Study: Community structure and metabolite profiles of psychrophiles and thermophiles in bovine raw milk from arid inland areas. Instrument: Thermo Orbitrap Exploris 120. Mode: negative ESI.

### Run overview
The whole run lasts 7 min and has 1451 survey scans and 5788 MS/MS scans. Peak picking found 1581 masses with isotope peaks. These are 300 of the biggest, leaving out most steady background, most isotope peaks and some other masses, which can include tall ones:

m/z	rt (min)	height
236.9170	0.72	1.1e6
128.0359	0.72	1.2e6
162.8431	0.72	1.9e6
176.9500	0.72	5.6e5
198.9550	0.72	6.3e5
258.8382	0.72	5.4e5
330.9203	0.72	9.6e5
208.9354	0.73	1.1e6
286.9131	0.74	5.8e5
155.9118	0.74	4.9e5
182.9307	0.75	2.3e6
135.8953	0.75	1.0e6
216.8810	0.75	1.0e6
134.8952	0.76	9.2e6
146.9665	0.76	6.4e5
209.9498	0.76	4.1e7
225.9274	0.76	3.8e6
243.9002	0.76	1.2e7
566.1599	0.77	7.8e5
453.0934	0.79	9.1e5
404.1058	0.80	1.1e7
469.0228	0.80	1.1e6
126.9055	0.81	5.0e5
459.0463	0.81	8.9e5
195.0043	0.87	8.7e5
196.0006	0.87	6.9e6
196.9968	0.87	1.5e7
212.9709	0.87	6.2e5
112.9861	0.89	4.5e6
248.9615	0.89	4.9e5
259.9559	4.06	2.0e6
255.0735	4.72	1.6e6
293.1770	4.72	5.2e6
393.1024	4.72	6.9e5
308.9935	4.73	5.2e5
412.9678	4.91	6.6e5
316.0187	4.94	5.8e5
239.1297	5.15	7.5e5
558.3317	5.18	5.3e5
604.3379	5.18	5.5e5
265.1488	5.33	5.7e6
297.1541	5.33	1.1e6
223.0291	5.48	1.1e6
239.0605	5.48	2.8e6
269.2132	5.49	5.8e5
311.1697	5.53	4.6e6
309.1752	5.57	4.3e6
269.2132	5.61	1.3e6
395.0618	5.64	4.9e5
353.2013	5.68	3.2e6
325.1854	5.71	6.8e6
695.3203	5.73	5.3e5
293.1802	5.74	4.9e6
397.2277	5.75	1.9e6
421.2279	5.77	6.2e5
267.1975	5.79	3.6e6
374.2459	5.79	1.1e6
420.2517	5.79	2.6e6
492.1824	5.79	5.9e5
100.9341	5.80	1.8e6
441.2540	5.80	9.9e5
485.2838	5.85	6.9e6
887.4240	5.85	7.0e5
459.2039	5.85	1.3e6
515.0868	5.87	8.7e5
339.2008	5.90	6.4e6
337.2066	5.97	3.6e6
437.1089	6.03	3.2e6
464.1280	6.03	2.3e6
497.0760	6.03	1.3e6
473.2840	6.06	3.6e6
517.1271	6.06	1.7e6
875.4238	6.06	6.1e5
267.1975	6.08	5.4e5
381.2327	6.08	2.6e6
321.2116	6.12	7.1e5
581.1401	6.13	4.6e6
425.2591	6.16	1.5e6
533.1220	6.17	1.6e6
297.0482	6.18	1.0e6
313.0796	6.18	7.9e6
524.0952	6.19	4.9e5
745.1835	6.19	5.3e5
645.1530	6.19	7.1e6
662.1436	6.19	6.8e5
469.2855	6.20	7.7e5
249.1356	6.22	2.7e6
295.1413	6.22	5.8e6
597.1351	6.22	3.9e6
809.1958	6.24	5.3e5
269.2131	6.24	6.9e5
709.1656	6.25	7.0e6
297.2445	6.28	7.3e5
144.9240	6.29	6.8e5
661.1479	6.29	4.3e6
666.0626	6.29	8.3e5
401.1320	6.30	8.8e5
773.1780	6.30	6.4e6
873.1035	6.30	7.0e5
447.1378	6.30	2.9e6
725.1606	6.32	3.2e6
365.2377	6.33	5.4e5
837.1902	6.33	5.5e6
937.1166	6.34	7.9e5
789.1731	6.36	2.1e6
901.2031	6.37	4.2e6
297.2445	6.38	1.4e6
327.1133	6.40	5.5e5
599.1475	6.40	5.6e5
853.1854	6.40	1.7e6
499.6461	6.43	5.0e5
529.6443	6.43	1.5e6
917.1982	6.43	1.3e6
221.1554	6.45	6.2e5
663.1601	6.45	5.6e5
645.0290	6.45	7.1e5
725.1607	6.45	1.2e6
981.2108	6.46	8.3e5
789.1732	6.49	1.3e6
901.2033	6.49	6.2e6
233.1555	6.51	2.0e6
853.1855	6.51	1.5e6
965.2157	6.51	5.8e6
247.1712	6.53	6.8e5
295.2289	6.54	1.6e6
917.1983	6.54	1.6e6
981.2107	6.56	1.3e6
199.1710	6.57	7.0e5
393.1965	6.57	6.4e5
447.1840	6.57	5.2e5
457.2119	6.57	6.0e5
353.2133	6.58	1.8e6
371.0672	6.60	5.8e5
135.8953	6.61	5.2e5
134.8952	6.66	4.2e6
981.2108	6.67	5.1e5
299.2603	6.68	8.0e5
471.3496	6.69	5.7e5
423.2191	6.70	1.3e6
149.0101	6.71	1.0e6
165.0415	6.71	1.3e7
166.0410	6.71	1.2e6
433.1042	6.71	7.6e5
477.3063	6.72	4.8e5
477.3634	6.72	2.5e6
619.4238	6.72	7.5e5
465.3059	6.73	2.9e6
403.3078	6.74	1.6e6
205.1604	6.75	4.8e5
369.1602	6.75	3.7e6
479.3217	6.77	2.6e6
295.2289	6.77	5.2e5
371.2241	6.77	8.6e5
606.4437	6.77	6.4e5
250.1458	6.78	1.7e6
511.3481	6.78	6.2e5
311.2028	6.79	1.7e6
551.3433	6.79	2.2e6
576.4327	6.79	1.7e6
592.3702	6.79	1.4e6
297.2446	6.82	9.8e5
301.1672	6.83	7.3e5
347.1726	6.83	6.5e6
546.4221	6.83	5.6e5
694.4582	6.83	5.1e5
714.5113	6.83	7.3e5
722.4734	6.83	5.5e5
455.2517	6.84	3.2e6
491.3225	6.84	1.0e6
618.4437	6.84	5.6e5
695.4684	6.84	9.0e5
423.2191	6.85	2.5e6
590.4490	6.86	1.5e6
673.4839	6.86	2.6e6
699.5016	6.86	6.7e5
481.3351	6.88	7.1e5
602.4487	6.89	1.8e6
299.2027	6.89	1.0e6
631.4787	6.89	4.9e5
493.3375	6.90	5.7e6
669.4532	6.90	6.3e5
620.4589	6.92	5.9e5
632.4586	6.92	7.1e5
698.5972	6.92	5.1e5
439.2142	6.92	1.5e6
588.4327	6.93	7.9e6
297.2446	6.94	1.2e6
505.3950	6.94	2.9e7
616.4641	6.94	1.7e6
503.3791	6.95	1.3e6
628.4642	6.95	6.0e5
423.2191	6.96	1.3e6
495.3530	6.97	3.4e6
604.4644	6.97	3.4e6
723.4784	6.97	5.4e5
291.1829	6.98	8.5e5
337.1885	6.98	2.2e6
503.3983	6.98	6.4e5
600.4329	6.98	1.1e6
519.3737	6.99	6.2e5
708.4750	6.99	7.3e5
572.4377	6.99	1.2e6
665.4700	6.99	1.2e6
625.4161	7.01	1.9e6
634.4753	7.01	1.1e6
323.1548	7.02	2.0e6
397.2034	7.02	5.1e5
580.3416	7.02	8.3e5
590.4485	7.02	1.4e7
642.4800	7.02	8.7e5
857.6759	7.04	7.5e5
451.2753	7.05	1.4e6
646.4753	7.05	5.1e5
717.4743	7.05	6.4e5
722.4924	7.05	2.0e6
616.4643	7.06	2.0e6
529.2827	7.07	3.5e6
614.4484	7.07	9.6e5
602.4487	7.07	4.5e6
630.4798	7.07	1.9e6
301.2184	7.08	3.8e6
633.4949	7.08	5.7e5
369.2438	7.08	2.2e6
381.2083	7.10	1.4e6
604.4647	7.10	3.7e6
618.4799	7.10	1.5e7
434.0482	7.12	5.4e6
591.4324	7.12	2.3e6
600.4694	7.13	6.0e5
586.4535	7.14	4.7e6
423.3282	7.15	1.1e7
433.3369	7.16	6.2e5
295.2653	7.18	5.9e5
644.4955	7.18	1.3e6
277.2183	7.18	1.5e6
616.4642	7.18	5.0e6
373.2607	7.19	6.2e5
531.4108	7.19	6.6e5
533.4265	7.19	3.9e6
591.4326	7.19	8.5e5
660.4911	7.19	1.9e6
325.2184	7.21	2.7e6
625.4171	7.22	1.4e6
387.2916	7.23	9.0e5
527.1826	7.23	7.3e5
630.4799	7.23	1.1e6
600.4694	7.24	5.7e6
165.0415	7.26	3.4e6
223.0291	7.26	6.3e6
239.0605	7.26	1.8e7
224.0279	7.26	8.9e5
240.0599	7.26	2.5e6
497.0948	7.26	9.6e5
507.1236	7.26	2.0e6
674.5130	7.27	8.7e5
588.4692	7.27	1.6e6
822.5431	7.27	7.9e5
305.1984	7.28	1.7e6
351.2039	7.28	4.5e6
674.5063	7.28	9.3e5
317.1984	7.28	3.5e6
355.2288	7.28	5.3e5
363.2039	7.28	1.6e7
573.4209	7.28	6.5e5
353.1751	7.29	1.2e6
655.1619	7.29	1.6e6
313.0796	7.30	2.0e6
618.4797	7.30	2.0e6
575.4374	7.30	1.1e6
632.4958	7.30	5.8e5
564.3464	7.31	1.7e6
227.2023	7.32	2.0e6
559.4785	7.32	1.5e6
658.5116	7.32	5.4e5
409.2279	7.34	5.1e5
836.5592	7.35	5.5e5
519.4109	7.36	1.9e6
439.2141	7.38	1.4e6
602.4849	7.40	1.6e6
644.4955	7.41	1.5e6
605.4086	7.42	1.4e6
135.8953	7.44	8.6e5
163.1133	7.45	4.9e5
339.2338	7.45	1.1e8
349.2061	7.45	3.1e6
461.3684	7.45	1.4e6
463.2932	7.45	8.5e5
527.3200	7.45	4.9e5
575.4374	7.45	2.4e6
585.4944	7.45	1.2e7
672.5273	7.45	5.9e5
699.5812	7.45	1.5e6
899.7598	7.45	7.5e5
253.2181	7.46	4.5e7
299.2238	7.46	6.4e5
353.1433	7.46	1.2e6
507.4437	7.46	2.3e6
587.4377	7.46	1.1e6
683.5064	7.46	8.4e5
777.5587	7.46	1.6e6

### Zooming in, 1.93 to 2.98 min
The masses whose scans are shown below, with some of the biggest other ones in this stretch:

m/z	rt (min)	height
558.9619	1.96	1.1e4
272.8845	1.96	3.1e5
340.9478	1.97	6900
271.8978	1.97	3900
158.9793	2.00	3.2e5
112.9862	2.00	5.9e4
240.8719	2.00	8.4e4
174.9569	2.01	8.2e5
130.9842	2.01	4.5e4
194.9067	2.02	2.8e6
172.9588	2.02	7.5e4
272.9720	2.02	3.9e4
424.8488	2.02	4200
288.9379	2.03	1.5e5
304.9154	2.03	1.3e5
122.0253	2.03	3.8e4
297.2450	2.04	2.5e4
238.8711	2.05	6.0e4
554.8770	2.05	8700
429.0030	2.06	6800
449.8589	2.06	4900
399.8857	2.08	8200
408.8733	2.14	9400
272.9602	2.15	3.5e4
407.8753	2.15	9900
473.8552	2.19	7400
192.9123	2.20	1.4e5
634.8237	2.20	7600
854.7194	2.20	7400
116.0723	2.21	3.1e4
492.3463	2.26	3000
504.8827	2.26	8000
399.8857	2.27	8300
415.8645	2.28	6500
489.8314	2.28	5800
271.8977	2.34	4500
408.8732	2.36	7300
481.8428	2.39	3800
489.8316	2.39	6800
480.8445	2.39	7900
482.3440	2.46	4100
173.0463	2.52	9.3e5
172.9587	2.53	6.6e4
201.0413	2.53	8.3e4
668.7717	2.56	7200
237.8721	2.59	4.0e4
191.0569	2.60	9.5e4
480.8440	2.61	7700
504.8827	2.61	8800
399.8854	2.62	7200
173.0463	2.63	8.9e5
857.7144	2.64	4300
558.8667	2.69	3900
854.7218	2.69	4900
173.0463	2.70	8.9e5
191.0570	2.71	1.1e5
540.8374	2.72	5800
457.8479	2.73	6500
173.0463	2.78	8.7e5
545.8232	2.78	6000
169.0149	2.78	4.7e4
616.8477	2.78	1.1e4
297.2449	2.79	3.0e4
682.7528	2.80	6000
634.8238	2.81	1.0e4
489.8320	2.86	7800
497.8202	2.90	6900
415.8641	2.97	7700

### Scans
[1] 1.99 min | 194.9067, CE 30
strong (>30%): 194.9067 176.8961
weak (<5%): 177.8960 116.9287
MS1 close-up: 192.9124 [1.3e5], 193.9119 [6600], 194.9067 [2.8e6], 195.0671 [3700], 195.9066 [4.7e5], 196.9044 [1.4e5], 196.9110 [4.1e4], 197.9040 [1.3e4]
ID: Reads as inorganic or metal-containing ion. Estimated probability 0.80.

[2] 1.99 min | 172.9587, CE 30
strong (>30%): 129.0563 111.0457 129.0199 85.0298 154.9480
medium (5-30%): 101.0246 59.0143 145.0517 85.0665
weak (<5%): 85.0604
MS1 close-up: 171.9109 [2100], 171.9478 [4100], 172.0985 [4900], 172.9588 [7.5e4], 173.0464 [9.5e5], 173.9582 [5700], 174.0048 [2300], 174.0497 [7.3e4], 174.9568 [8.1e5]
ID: Mass differences fit H2O to 154.9480. No formula scored well. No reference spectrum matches. The spectrum may be mixed.

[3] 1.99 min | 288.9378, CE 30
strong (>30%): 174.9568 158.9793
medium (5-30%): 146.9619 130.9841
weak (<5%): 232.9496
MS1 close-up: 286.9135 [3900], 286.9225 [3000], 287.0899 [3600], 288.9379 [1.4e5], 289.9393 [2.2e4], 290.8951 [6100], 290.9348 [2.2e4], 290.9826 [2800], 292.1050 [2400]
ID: Reads as inorganic or metal-containing ion. Estimated probability 0.80.

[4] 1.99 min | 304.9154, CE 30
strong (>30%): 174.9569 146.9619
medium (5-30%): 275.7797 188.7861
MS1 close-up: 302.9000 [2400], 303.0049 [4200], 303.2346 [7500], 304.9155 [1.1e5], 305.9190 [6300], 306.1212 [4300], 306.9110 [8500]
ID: Reads as inorganic or metal-containing ion. Estimated probability 0.65.

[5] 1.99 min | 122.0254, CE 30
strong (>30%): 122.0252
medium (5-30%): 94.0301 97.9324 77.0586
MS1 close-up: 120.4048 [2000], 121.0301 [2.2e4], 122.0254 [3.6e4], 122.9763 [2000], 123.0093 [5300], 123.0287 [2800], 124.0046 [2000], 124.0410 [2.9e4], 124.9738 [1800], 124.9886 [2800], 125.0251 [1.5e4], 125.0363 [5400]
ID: C6H4NO2-; most likely C6H5NO2 as [M-H]-. No structure assigned.

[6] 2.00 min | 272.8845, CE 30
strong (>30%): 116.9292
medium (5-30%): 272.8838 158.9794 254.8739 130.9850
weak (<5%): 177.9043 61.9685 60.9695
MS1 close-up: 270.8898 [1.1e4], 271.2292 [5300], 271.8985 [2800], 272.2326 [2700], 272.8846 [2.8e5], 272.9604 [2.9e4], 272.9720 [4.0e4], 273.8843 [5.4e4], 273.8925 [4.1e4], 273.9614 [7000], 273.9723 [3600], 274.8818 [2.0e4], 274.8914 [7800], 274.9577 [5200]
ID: Reads as inorganic or metal-containing ion. Estimated probability 0.80.

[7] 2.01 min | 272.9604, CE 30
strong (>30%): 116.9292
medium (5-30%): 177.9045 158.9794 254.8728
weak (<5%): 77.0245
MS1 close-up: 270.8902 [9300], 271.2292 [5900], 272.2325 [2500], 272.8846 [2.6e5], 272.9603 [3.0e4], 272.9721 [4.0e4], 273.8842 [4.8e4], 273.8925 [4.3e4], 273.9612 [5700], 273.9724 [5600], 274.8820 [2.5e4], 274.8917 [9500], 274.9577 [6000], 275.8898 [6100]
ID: Reads as inorganic or metal-containing ion. Estimated probability 0.80. The spectrum may be mixed.

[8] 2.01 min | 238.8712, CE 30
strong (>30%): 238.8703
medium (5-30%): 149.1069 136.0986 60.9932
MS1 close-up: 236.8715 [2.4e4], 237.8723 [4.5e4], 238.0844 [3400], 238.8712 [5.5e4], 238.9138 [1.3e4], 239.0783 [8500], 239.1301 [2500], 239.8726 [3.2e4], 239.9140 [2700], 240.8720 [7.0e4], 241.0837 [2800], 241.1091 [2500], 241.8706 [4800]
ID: Reads as inorganic or metal-containing ion. A better scan would help confirm this. Estimated probability 0.78.

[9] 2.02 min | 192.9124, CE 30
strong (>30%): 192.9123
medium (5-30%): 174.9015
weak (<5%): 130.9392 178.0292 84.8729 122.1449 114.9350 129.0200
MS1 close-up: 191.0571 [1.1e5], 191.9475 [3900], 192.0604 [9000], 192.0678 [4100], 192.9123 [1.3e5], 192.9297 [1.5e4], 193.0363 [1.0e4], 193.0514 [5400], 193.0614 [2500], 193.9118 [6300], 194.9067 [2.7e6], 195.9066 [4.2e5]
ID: Reads as inorganic or metal-containing ion. Estimated probability 0.80.

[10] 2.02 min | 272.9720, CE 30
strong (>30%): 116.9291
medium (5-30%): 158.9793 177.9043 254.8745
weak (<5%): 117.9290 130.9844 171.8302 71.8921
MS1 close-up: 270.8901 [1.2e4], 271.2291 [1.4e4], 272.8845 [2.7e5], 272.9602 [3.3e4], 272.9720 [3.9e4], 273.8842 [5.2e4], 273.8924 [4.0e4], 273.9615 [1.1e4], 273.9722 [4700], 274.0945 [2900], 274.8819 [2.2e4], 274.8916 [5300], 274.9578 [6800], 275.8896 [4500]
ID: Reads as inorganic or metal-containing ion. Estimated probability 0.80. The spectrum may be mixed.

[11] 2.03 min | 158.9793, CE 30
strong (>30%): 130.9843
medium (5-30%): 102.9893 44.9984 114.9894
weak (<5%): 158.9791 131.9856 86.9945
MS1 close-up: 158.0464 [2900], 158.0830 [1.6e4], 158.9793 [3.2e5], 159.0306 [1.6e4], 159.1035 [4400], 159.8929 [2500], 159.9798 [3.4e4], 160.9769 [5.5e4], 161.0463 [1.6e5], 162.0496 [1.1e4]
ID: Likely magnesium adduct ion: MgC3H3O6-. Estimated probability 0.86.

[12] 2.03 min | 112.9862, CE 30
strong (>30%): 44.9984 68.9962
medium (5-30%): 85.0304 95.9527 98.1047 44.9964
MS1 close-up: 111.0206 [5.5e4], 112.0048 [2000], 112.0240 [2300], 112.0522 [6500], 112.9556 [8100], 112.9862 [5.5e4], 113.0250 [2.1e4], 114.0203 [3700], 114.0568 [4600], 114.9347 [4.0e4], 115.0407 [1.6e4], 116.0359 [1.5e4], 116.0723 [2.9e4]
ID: Composition C2F3O2-; not identified further. A better scan would help confirm this. Some main peaks are unassigned, so the spectrum may be mixed.

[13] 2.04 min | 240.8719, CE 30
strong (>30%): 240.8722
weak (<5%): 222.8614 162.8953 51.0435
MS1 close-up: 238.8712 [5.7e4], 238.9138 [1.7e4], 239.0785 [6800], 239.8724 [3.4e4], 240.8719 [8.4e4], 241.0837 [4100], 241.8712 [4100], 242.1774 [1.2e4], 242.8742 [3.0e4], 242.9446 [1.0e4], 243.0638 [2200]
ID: Reads as inorganic or metal-containing ion. A better scan would help confirm this. Estimated probability 0.78.

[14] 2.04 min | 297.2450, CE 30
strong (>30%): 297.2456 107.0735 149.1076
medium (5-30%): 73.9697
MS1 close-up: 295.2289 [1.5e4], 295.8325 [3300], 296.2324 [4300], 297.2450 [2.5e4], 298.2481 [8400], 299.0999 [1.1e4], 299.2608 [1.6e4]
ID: Tentative composition C18H33O3-.

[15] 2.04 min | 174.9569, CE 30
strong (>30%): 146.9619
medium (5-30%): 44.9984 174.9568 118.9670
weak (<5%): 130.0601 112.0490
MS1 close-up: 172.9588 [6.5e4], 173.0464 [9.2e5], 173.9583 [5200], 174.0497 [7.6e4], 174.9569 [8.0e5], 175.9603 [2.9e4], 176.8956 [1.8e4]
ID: Reads as inorganic or metal-containing ion. A better scan would help confirm this. Estimated probability 0.78.

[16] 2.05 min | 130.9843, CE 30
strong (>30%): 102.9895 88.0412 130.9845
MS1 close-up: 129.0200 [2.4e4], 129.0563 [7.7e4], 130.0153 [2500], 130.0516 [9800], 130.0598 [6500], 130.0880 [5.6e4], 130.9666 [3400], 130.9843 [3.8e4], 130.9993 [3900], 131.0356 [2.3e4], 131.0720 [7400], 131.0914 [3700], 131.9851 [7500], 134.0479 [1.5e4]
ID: Likely magnesium adduct ion: MgC2H3O5-. A better scan would help confirm this. Estimated probability 0.78. The spectrum may be mixed.

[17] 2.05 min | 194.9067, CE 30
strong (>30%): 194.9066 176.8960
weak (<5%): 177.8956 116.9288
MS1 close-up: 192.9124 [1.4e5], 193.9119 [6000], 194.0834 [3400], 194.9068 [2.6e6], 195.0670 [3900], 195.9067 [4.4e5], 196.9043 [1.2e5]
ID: Reads as inorganic or metal-containing ion. Estimated probability 0.80.

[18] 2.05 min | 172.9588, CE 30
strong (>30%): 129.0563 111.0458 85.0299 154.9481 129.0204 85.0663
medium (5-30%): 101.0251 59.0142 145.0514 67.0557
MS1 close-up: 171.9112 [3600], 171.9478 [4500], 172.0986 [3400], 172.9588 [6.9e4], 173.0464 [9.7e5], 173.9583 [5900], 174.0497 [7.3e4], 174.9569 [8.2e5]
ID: Mass differences fit H2O to 154.9481. No formula scored well. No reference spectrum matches. The spectrum may be mixed.

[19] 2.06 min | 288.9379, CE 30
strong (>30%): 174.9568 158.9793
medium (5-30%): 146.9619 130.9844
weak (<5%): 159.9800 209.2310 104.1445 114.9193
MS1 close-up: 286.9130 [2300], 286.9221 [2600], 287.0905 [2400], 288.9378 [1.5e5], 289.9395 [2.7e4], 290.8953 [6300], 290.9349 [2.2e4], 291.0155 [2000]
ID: Reads as inorganic or metal-containing ion. Estimated probability 0.80.

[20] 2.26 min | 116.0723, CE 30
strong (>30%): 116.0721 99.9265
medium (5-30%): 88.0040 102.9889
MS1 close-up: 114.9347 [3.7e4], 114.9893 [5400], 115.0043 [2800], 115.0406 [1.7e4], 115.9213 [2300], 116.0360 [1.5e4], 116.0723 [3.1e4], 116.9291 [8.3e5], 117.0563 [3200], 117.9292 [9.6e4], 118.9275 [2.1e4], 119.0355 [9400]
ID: Tentative composition C5H10NO2-.

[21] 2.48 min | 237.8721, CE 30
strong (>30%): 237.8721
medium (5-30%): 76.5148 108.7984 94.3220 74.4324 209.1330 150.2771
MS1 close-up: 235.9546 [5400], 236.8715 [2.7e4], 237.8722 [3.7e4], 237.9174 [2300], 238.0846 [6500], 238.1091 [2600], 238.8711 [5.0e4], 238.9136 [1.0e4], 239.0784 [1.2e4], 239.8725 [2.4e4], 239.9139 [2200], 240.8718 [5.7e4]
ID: Reads as inorganic or metal-containing ion. A better scan would help confirm this. Estimated probability 0.78.

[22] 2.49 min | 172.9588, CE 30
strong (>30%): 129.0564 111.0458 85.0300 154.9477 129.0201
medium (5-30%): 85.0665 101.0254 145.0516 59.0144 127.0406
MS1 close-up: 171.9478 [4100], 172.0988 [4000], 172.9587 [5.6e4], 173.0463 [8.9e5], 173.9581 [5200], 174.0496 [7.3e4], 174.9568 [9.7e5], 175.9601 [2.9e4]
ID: Mass differences fit H2O to 154.9477. No formula scored well. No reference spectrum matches. The spectrum may be mixed.

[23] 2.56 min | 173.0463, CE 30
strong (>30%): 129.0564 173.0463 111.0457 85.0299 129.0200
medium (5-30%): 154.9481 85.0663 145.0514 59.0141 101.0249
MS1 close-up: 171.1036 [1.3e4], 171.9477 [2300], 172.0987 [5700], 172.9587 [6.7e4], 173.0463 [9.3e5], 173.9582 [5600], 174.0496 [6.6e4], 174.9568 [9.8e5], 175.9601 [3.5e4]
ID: Composition C7H9O5-; not identified further. Estimated probability 1.00.
Peak formulas, by exact mass:
- 59.0141 = C2H3O2-
- 85.0299 = C4H5O2- loss of C3H4O3
- 85.0663 = C5H9O- loss of C2O4
- 101.0249 = C4H5O3- loss of C3H4O2
- 111.0457 = C6H7O2- loss of CH2O3
- 129.0200 = C5H5O4- loss of C2H4O
- 129.0564 = C6H9O3- loss of CO2
- 145.0514 = C6H9O4- loss of CO
- 173.0463 = C7H9O5- precursor

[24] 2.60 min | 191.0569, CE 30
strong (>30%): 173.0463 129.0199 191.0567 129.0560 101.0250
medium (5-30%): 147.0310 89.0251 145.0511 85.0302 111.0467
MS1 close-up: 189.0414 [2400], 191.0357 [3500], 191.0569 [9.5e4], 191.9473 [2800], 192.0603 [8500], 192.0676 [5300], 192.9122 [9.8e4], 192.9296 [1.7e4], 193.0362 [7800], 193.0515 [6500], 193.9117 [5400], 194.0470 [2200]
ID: Composition C7H11O6-; not identified further. Estimated probability 1.00.
Peak formulas, by exact mass:
- 85.0302 = C4H5O2-
- 89.0251 = C3H5O3-
- 101.0250 = C4H5O3- loss of C3H6O3
- 129.0199 = C5H5O4- loss of C2H6O2
- 129.0560 = C6H9O3- loss of CH2O3
- 145.0511 = C6H9O4- loss of CH2O2
- 147.0310 = C5H7O5- loss of C2H4O
- 173.0463 = C7H9O5- loss of H2O
- 191.0567 = C7H11O6- precursor

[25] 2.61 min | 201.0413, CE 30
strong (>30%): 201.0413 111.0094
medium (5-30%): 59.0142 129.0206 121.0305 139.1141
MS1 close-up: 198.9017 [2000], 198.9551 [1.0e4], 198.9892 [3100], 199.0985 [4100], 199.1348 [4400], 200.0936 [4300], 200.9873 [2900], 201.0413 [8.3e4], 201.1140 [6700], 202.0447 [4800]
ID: Composition C8H9O6-; not identified further. Estimated probability 0.99.
Candidates for C8H10O6 [M-H]-, with the chance of each:
- 3-ethoxycarbonylpent-2-enedioic acid, CCOC(=O)C(=CC(=O)O)CC(=O)O: 0.17
- something else: 0.83
Peak formulas, by exact mass:
- 59.0142 = C2H3O2-
- 111.0094 = C5H3O3- loss of C3H6O3
- 121.0305 = C7H5O2- loss of CH4O4
- 129.0206 = C5H5O4- loss of C3H4O2
- 201.0413 = C8H9O6- precursor

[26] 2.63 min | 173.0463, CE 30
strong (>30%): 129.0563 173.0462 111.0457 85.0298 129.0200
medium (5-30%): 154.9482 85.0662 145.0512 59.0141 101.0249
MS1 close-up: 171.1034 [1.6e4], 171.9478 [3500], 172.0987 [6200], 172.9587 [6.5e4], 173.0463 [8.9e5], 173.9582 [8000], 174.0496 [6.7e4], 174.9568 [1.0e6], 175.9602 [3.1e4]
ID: Composition C7H9O5-; not identified further. Estimated probability 1.00.
Peak formulas, by exact mass:
- 59.0141 = C2H3O2-
- 85.0298 = C4H5O2- loss of C3H4O3
- 85.0662 = C5H9O- loss of C2O4
- 101.0249 = C4H5O3- loss of C3H4O2
- 111.0457 = C6H7O2- loss of CH2O3
- 129.0200 = C5H5O4- loss of C2H4O
- 129.0563 = C6H9O3- loss of CO2
- 145.0512 = C6H9O4- loss of CO
- 173.0462 = C7H9O5- precursor

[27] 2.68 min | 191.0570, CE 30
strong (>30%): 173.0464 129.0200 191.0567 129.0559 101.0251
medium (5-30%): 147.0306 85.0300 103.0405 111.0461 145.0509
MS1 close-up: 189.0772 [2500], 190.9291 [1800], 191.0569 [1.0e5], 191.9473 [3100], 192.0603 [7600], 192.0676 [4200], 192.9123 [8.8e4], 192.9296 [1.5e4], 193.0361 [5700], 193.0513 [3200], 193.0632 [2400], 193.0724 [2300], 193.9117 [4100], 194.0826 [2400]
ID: Composition C7H11O6-; not identified further. Estimated probability 1.00.
Peak formulas, by exact mass:
- 85.0300 = C4H5O2-
- 101.0251 = C4H5O3- loss of C3H6O3
- 103.0405 = C4H7O3- loss of C3H4O3
- 111.0461 = C6H7O2- loss of CH4O4
- 129.0200 = C5H5O4- loss of C2H6O2
- 129.0559 = C6H9O3- loss of CH2O3
- 145.0509 = C6H9O4- loss of CH2O2
- 147.0306 = C5H7O5- loss of C2H4O
- 173.0464 = C7H9O5- loss of H2O
- 191.0567 = C7H11O6- precursor

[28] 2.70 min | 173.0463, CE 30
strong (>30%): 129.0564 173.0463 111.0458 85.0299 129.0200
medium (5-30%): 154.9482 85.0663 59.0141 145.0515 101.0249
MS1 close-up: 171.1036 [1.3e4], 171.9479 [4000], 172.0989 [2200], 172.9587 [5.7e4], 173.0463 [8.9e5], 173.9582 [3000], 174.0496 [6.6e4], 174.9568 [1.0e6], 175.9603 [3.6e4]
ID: Composition C7H9O5-; not identified further. Estimated probability 1.00.
Peak formulas, by exact mass:
- 59.0141 = C2H3O2-
- 85.0299 = C4H5O2- loss of C3H4O3
- 85.0663 = C5H9O- loss of C2O4
- 101.0249 = C4H5O3- loss of C3H4O2
- 111.0458 = C6H7O2- loss of CH2O3
- 129.0200 = C5H5O4- loss of C2H4O
- 129.0564 = C6H9O3- loss of CO2
- 145.0515 = C6H9O4- loss of CO
- 173.0463 = C7H9O5- precursor

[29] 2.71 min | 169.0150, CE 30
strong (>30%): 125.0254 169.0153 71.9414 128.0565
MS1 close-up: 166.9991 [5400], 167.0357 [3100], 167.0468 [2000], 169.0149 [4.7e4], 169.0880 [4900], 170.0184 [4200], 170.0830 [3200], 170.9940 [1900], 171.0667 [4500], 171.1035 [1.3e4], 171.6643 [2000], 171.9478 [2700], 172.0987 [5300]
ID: Composition C7H5O5-; not identified further. Estimated probability 0.99.
Peak formulas, by exact mass:
- 125.0254 = C6H5O3- loss of CO2
- 169.0153 = C7H5O5- precursor

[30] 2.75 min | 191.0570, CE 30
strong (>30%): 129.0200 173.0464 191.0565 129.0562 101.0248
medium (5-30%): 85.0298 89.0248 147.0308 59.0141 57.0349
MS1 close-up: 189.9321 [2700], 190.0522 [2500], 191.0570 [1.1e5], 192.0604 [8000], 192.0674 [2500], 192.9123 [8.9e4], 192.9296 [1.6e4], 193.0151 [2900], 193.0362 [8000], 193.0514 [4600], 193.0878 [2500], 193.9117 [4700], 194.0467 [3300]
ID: Composition C7H11O6-; not identified further. Estimated probability 1.00.
Peak formulas, by exact mass:
- 57.0349 = C3H5O-
- 59.0141 = C2H3O2-
- 85.0298 = C4H5O2-
- 89.0248 = C3H5O3-
- 101.0248 = C4H5O3- loss of C3H6O3
- 129.0200 = C5H5O4- loss of C2H6O2
- 129.0562 = C6H9O3- loss of CH2O3
- 147.0308 = C5H7O5- loss of C2H4O
- 173.0464 = C7H9O5- loss of H2O
- 191.0565 = C7H11O6- precursor

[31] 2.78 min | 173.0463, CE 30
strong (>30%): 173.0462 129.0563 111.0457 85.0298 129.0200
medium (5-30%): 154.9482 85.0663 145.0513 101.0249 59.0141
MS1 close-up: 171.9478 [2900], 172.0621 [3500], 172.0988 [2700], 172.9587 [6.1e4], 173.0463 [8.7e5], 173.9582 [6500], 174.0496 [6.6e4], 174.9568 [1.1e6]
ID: Composition C7H9O5-; not identified further. Estimated probability 1.00.
Peak formulas, by exact mass:
- 59.0141 = C2H3O2-
- 85.0298 = C4H5O2- loss of C3H4O3
- 85.0663 = C5H9O- loss of C2O4
- 101.0249 = C4H5O3- loss of C3H4O2
- 111.0457 = C6H7O2- loss of CH2O3
- 129.0200 = C5H5O4- loss of C2H4O
- 129.0563 = C6H9O3- loss of CO2
- 145.0513 = C6H9O4- loss of CO
- 173.0462 = C7H9O5- precursor

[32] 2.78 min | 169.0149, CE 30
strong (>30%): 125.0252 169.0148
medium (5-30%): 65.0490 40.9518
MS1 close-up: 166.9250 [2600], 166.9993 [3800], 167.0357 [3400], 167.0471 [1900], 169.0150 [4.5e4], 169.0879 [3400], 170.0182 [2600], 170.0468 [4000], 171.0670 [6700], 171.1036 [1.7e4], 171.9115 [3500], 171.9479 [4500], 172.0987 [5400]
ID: Composition C7H5O5-; not identified further. Estimated probability 1.00.
Peak formulas, by exact mass:
- 125.0252 = C6H5O3- loss of CO2
- 169.0148 = C7H5O5- precursor

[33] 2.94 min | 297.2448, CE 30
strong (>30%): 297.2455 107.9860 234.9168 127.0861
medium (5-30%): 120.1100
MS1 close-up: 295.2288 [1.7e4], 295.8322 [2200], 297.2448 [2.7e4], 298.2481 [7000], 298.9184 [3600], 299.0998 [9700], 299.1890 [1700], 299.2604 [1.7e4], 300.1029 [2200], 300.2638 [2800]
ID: Tentative composition C18H33O3-.

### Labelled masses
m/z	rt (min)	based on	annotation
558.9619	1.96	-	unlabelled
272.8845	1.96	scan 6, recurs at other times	probably an inorganic or metal-containing ion (perhaps background, or a peak's tail)
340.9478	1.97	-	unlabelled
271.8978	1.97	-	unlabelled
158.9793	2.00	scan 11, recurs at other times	probably a magnesium adduct ion (perhaps background, or a peak's tail)
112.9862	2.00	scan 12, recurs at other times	probably C2F3O2- (the spectrum may be mixed) (perhaps background, or a peak's tail)
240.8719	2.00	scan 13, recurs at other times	probably an inorganic or metal-containing ion (perhaps background, or a peak's tail)
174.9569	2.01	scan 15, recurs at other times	probably an inorganic or metal-containing ion (perhaps background, or a peak's tail)
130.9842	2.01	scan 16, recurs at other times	probably a magnesium adduct ion (perhaps background, or a peak's tail)
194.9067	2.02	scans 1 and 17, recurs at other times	probably an inorganic or metal-containing ion (perhaps background, or a peak's tail)
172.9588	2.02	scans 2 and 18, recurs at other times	unlabelled (perhaps background, or a peak's tail)
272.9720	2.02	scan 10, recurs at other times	probably an inorganic or metal-containing ion (perhaps background, or a peak's tail)
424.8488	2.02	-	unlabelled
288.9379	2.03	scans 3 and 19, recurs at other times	probably an inorganic or metal-containing ion (perhaps background, or a peak's tail)
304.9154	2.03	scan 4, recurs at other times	probably an inorganic or metal-containing ion (perhaps background, or a peak's tail)
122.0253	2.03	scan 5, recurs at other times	probably C6H5NO2 [M-H]- (perhaps background, or a peak's tail)
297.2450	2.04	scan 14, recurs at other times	tentatively C18H33O3- (perhaps background, or a peak's tail)
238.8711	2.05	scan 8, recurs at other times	probably an inorganic or metal-containing ion (perhaps background, or a peak's tail)
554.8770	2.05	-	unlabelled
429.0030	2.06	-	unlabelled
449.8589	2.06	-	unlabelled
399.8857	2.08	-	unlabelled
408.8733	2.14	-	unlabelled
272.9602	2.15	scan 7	probably an inorganic or metal-containing ion
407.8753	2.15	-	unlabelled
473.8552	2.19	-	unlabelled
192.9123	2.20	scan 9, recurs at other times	probably an inorganic or metal-containing ion (perhaps background, or a peak's tail)
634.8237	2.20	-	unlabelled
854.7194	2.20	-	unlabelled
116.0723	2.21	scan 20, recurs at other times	tentatively C5H10NO2- (perhaps background, or a peak's tail)
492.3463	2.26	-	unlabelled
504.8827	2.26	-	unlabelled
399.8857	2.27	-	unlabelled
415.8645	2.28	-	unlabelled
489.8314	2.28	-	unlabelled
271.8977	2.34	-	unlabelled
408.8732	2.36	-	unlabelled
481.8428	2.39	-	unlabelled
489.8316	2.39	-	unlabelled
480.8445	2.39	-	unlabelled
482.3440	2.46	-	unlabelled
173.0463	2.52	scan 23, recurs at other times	C7H9O5- (perhaps background, or a peak's tail)
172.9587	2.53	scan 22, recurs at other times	unlabelled (perhaps background, or a peak's tail)
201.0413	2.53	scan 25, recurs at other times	C8H9O6- (perhaps background, or a peak's tail)
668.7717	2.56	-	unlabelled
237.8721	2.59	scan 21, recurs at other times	probably an inorganic or metal-containing ion (perhaps background, or a peak's tail)
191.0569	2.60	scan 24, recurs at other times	C7H11O6- (perhaps background, or a peak's tail)
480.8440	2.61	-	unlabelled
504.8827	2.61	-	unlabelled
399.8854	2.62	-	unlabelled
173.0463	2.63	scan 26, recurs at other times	C7H9O5- (perhaps background, or a peak's tail)
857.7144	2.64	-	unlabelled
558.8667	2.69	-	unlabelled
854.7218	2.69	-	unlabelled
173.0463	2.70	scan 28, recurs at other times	C7H9O5- (perhaps background, or a peak's tail)
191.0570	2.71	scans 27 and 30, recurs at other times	C7H11O6- (perhaps background, or a peak's tail)
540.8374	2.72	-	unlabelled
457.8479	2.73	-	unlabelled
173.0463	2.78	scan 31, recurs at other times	C7H9O5- (perhaps background, or a peak's tail)
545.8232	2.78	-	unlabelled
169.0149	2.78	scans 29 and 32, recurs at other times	C7H5O5- (perhaps background, or a peak's tail)
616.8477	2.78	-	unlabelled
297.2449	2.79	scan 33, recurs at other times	tentatively C18H33O3- (perhaps background, or a peak's tail)
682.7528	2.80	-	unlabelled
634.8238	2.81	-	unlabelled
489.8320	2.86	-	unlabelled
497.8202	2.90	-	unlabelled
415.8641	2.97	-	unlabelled